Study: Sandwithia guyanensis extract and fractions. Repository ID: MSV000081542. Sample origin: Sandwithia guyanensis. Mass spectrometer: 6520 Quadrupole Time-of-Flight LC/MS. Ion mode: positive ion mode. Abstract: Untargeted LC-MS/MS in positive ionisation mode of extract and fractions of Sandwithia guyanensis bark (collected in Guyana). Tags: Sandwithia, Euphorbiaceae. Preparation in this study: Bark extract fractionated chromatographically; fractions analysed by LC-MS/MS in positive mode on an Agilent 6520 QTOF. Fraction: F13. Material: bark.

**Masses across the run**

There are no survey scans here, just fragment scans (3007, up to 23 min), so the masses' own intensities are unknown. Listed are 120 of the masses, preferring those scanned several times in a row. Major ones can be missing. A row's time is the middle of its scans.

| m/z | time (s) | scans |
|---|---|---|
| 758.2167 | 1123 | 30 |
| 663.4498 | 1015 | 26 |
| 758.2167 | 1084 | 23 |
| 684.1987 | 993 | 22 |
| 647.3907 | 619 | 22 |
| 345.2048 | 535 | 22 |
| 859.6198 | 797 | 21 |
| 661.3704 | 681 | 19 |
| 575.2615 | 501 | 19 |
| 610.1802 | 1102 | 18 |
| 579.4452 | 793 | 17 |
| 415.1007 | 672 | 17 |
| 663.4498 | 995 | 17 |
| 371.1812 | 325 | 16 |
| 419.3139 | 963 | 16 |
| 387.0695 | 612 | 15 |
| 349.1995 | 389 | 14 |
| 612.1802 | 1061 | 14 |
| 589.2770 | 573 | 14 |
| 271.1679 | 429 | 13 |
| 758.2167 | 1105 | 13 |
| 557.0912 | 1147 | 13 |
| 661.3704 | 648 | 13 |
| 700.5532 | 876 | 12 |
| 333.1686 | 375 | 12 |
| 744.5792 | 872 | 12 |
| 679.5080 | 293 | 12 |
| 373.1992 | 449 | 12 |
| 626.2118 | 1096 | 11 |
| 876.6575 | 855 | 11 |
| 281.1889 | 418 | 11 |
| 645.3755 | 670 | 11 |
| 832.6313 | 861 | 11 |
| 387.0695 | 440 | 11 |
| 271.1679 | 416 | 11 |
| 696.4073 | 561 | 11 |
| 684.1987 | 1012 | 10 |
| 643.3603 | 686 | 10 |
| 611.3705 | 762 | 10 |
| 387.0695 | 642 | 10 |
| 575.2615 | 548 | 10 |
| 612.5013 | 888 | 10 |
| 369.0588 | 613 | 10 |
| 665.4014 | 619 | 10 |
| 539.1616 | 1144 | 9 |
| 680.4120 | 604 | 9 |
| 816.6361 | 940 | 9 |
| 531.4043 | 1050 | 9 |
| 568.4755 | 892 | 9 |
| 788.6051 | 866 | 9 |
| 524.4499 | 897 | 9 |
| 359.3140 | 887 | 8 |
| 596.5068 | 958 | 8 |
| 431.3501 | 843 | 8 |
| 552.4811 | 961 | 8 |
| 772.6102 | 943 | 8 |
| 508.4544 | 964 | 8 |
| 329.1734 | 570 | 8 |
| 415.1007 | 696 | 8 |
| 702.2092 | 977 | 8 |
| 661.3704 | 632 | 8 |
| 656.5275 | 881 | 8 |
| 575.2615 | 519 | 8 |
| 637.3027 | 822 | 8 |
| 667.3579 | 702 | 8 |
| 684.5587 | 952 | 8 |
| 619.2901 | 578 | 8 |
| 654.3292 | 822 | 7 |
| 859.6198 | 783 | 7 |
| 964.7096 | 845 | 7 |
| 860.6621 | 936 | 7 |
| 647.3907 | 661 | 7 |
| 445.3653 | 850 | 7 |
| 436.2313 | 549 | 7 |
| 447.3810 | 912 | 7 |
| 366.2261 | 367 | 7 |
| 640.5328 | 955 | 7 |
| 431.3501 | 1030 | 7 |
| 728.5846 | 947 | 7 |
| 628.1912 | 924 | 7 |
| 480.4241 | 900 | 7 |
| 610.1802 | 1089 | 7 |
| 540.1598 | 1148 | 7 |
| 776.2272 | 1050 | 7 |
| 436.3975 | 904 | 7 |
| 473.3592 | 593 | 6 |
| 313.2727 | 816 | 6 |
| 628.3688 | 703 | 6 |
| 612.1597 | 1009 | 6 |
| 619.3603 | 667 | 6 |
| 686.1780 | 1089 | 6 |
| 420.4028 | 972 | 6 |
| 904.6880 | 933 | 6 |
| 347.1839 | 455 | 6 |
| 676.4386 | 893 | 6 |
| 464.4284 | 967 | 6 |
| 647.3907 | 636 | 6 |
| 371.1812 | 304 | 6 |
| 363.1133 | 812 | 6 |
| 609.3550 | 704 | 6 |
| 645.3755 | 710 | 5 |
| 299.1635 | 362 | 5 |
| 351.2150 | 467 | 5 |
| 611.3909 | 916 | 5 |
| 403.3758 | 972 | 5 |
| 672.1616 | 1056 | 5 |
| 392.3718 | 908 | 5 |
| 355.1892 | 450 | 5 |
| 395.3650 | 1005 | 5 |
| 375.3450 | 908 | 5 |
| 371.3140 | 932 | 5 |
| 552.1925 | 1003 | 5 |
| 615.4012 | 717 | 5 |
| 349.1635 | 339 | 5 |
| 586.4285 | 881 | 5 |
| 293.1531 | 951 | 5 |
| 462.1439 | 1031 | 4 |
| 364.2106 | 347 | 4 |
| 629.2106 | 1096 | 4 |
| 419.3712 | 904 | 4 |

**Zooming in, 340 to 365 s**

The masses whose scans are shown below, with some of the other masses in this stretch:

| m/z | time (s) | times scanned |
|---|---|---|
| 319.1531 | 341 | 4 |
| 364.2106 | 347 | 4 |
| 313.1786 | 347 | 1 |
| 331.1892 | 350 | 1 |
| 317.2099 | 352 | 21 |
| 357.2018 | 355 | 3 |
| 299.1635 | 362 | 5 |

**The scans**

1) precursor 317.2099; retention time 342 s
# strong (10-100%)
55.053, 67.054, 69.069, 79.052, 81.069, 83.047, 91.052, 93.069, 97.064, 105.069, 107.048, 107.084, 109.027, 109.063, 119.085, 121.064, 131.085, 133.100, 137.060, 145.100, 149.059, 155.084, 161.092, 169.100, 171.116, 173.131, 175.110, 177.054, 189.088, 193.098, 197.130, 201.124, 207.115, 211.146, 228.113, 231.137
Composition C20H29O3+; not identified further. This ion alone may not settle the call.

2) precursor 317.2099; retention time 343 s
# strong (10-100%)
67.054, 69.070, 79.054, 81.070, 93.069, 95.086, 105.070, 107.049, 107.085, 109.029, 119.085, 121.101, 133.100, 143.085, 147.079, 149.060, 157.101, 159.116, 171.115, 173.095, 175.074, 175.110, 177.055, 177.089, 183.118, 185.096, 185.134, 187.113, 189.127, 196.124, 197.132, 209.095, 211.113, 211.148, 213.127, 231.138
C20H29O3+; most likely C20H28O3 as [M+H]+. No structure assigned.
Peak assignments:
67.054 C5H7+
69.070 C5H9+
79.054 C6H7+
81.070 C6H9+
93.069 C7H9+
95.086 C7H11+
105.070 C8H9+
107.049 C7H7O+
107.085 C8H11+
109.029 C6H5O2+
119.085 C9H11+
121.101 C9H13+
133.100 C10H13+
143.085 C11H11+
149.060 C9H9O2+
157.101 C12H13+
177.055 C10H9O3+
183.118 C14H15+
185.096 C13H13O+
189.127 C13H17O+
196.124 C15H16+•
211.148 C16H19+
213.127 C15H17O+
231.138 C15H19O2+

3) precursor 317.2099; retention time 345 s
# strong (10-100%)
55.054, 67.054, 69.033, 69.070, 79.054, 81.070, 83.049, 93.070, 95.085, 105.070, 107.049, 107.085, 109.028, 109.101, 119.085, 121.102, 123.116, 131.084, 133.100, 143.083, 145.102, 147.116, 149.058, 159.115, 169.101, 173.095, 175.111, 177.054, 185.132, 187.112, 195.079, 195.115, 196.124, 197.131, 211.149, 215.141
Composition C20H29O3+; not identified further.
Peak assignments:
55.054 C4H7+
67.054 C5H7+
69.033 C4H5O+
69.070 C5H9+
79.054 C6H7+
81.070 C6H9+
83.049 C5H7O+
93.070 C7H9+
95.085 C7H11+
105.070 C8H9+
107.049 C7H7O+
107.085 C8H11+
109.028 C6H5O2+
109.101 C8H13+
119.085 C9H11+
121.102 C9H13+
123.116 C9H15+
133.100 C10H13+
145.102 C11H13+
147.116 C11H15+
169.101 C13H13+
173.095 C12H13O+
175.111 C12H15O+
177.054 C10H9O3+
185.132 C14H17+
187.112 C13H15O+
196.124 C15H16+•
211.149 C16H19+

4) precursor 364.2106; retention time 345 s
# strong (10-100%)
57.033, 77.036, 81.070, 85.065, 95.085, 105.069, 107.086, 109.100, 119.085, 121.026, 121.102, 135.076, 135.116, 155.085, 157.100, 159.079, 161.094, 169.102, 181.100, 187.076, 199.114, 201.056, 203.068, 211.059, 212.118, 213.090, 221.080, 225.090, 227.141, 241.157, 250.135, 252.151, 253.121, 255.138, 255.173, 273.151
Composition C20H30NO5+; not identified further.
Peak assignments:
57.033 C3H5O+
81.070 C6H9+
85.065 C5H9O+
95.085 C7H11+
105.069 C8H9+
107.086 C8H11+
119.085 C9H11+
121.102 C9H13+
135.116 C10H15+
155.085 C12H11+
187.076 C12H11O2+
211.059 C10H11O5+
250.135 C18H18O+•
252.151 C18H20O+•
255.138 C17H19O2+
255.173 C18H23O+
273.151 C20H19N+•

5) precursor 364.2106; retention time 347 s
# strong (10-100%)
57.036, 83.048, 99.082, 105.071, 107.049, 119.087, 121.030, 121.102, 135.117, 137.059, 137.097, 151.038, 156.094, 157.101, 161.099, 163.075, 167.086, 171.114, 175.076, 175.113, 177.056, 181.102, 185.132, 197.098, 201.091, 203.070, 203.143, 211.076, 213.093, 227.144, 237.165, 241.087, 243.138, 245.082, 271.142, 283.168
Composition C20H30NO5+; not identified further.
Peak assignments:
83.048 C5H7O+
107.049 C7H7O+
121.102 C9H13+
135.117 C10H15+
137.059 C8H9O2+
151.038 C8H7O3+
156.094 C12H12+•
157.101 C12H13+
163.075 C10H11O2+
167.086 C13H11+
175.076 C11H11O2+
177.056 C10H9O3+
181.102 C14H13+
185.132 C14H17+
201.091 C13H13O2+
203.070 C12H11O3+
203.143 C14H19O+
227.144 C16H19O+
237.165 C18H21+
243.138 C16H19O2+
271.142 C13H21NO5+•

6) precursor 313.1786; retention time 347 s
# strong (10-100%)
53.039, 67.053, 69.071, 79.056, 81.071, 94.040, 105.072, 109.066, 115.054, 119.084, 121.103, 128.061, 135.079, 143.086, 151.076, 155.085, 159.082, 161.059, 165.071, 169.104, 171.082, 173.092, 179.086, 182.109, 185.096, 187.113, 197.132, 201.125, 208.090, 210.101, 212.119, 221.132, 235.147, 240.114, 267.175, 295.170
Composition C20H25O3+; not identified further.

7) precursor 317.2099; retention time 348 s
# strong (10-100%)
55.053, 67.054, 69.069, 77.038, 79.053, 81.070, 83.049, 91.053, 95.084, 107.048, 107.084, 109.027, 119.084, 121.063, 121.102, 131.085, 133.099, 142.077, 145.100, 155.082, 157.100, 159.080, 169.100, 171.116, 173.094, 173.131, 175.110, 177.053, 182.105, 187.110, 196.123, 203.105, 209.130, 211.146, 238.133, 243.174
Composition C20H29O3+; not identified further. This ion alone may not settle the call.

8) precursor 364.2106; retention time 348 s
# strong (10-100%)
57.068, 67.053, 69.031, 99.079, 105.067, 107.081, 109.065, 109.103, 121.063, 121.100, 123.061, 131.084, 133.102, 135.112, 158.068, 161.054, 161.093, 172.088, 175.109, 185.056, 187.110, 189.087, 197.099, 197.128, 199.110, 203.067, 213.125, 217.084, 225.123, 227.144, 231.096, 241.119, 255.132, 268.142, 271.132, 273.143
Composition C20H30NO5+; not identified further. Some main peaks are unassigned, so the spectrum may be mixed.

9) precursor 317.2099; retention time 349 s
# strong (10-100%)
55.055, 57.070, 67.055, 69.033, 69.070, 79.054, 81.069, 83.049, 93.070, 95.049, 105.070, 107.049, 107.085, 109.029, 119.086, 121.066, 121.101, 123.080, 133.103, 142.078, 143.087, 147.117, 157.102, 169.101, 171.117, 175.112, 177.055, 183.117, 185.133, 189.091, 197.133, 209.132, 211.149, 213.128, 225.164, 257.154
C20H29O3+; most likely C20H28O3 as [M+H]+. No structure assigned.
Peak assignments:
55.055 C4H7+
57.070 C4H9+
67.055 C5H7+
69.033 C4H5O+
69.070 C5H9+
79.054 C6H7+
81.069 C6H9+
83.049 C5H7O+
93.070 C7H9+
95.049 C6H7O+
105.070 C8H9+
107.049 C7H7O+
107.085 C8H11+
109.029 C6H5O2+
119.086 C9H11+
121.101 C9H13+
123.080 C8H11O+
142.078 C11H10+•
147.117 C11H15+
157.102 C12H13+
169.101 C13H13+
171.117 C13H15+
175.112 C12H15O+
177.055 C10H9O3+
183.117 C14H15+
185.133 C14H17+
189.091 C12H13O2+
197.133 C15H17+
213.128 C15H17O+
225.164 C17H21+
257.154 C17H21O2+

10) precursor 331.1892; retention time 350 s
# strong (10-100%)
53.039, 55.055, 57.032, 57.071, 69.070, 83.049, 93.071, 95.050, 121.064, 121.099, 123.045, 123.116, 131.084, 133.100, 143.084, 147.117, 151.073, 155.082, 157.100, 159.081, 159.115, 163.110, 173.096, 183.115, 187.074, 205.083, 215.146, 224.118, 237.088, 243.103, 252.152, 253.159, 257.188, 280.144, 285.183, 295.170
C20H27O4+; most likely C20H26O4 as [M+H]+. No structure assigned.

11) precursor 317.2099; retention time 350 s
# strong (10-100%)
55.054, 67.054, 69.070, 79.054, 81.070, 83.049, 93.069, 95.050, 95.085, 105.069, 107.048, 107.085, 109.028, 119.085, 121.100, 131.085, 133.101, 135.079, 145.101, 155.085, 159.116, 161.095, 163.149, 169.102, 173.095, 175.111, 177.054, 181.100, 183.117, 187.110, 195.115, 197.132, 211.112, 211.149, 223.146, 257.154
C20H29O3+; most likely C20H28O3 as [M+H]+. No structure assigned.
Peak assignments:
55.054 C4H7+
67.054 C5H7+
69.070 C5H9+
79.054 C6H7+
81.070 C6H9+
83.049 C5H7O+
95.050 C6H7O+
95.085 C7H11+
105.069 C8H9+
107.048 C7H7O+
107.085 C8H11+
109.028 C6H5O2+
119.085 C9H11+
131.085 C10H11+
133.101 C10H13+
145.101 C11H13+
155.085 C12H11+
159.116 C12H15+
163.149 C12H19+
169.102 C13H13+
175.111 C12H15O+
183.117 C14H15+
197.132 C15H17+
211.149 C16H19+
257.154 C17H21O2+

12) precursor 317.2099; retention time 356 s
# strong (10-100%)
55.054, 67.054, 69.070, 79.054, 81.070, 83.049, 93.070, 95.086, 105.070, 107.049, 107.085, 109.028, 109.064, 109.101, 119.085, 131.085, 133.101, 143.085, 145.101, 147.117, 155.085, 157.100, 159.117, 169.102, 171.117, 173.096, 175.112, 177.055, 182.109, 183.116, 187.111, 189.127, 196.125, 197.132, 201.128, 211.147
C20H29O3+; most likely C20H28O3 as [M+H]+. No structure assigned.
Peak assignments:
55.054 C4H7+
67.054 C5H7+
69.070 C5H9+
79.054 C6H7+
81.070 C6H9+
83.049 C5H7O+
93.070 C7H9+
95.086 C7H11+
105.070 C8H9+
107.049 C7H7O+
107.085 C8H11+
109.028 C6H5O2+
109.101 C8H13+
119.085 C9H11+
131.085 C10H11+
133.101 C10H13+
143.085 C11H11+
145.101 C11H13+
147.117 C11H15+
155.085 C12H11+
159.117 C12H15+
169.102 C13H13+
171.117 C13H15+
173.096 C12H13O+
175.112 C12H15O+
177.055 C10H9O3+
182.109 C14H14+•
183.116 C14H15+
187.111 C13H15O+
189.127 C13H17O+
196.125 C15H16+•
197.132 C15H17+
201.128 C14H17O+

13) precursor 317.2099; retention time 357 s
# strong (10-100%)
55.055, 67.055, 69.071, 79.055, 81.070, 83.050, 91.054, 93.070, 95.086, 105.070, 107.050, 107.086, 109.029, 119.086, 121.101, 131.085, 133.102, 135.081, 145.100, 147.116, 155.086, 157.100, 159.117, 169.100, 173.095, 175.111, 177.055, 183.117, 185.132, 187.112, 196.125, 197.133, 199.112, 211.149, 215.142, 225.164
C20H29O3+; most likely C20H28O3 as [M+H]+. No structure assigned.
Peak assignments:
55.055 C4H7+
67.055 C5H7+
69.071 C5H9+
79.055 C6H7+
81.070 C6H9+
83.050 C5H7O+
91.054 C7H7+
93.070 C7H9+
95.086 C7H11+
105.070 C8H9+
107.050 C7H7O+
107.086 C8H11+
109.029 C6H5O2+
119.086 C9H11+
121.101 C9H13+
131.085 C10H11+
133.102 C10H13+
135.081 C9H11O+
145.100 C11H13+
147.116 C11H15+
155.086 C12H11+
159.117 C12H15+
169.100 C13H13+
173.095 C12H13O+
175.111 C12H15O+
177.055 C10H9O3+
183.117 C14H15+
185.132 C14H17+
187.112 C13H15O+
196.125 C15H16+•
197.133 C15H17+
199.112 C14H15O+
211.149 C16H19+
225.164 C17H21+

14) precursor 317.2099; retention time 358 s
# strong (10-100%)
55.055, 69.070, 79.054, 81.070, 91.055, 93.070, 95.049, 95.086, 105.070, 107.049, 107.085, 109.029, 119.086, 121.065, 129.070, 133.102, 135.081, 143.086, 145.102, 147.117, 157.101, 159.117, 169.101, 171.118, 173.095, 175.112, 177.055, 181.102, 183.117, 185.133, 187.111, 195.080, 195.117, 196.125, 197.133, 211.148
Composition C20H29O3+; not identified further.
Peak assignments:
55.055 C4H7+
69.070 C5H9+
79.054 C6H7+
81.070 C6H9+
91.055 C7H7+
93.070 C7H9+
95.049 C6H7O+
95.086 C7H11+
105.070 C8H9+
107.049 C7H7O+
107.085 C8H11+
109.029 C6H5O2+
119.086 C9H11+
121.065 C8H9O+
129.070 C10H9+
133.102 C10H13+
135.081 C9H11O+
143.086 C11H11+
145.102 C11H13+
147.117 C11H15+
157.101 C12H13+
159.117 C12H15+
169.101 C13H13+
171.118 C13H15+
173.095 C12H13O+
175.112 C12H15O+
177.055 C10H9O3+
183.117 C14H15+
185.133 C14H17+
187.111 C13H15O+
196.125 C15H16+•
197.133 C15H17+
211.148 C16H19+

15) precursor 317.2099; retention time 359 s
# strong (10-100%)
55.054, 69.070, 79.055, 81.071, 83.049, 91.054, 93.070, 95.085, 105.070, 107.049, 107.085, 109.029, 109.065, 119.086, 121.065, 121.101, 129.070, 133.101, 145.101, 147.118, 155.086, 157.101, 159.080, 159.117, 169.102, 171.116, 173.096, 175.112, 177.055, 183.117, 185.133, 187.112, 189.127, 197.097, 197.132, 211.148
Composition C20H29O3+; not identified further.
Peak assignments:
55.054 C4H7+
69.070 C5H9+
79.055 C6H7+
81.071 C6H9+
83.049 C5H7O+
91.054 C7H7+
93.070 C7H9+
95.085 C7H11+
105.070 C8H9+
107.049 C7H7O+
107.085 C8H11+
109.029 C6H5O2+
109.065 C7H9O+
119.086 C9H11+
121.065 C8H9O+
121.101 C9H13+
129.070 C10H9+
133.101 C10H13+
145.101 C11H13+
147.118 C11H15+
155.086 C12H11+
157.101 C12H13+
159.080 C11H11O+
159.117 C12H15+
169.102 C13H13+
171.116 C13H15+
173.096 C12H13O+
175.112 C12H15O+
177.055 C10H9O3+
183.117 C14H15+
185.133 C14H17+
187.112 C13H15O+
189.127 C13H17O+
197.132 C15H17+
211.148 C16H19+

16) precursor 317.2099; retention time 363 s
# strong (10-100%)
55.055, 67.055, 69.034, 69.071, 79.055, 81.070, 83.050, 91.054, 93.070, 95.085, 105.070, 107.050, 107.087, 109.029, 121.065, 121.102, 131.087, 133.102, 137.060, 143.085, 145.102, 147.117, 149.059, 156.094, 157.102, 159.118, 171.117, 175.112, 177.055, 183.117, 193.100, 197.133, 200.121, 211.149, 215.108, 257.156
Composition C20H29O3+; not identified further.
Peak assignments:
55.055 C4H7+
67.055 C5H7+
69.034 C4H5O+
69.071 C5H9+
79.055 C6H7+
81.070 C6H9+
83.050 C5H7O+
91.054 C7H7+
93.070 C7H9+
95.085 C7H11+
105.070 C8H9+
107.050 C7H7O+
107.087 C8H11+
109.029 C6H5O2+
121.065 C8H9O+
121.102 C9H13+
133.102 C10H13+
137.060 C8H9O2+
145.102 C11H13+
147.117 C11H15+
149.059 C9H9O2+
156.094 C12H12+•
157.102 C12H13+
171.117 C13H15+
175.112 C12H15O+
177.055 C10H9O3+
183.117 C14H15+
197.133 C15H17+
211.149 C16H19+

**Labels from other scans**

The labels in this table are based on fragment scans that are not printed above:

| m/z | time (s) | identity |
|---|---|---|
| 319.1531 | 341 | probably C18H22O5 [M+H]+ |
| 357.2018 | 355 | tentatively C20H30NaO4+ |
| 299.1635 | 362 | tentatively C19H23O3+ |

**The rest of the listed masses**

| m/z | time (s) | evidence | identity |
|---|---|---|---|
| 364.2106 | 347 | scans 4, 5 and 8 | C20H30NO5+ |
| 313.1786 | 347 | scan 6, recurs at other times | probably C20H25O3+ (perhaps background, or a peak's tail) |
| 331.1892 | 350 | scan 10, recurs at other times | probably C20H26O4 [M+H]+ (perhaps background, or a peak's tail) |
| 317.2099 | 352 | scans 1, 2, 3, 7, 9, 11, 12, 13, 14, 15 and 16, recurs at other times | probably C20H28O3 [M+H]+ (perhaps background, or a peak's tail) |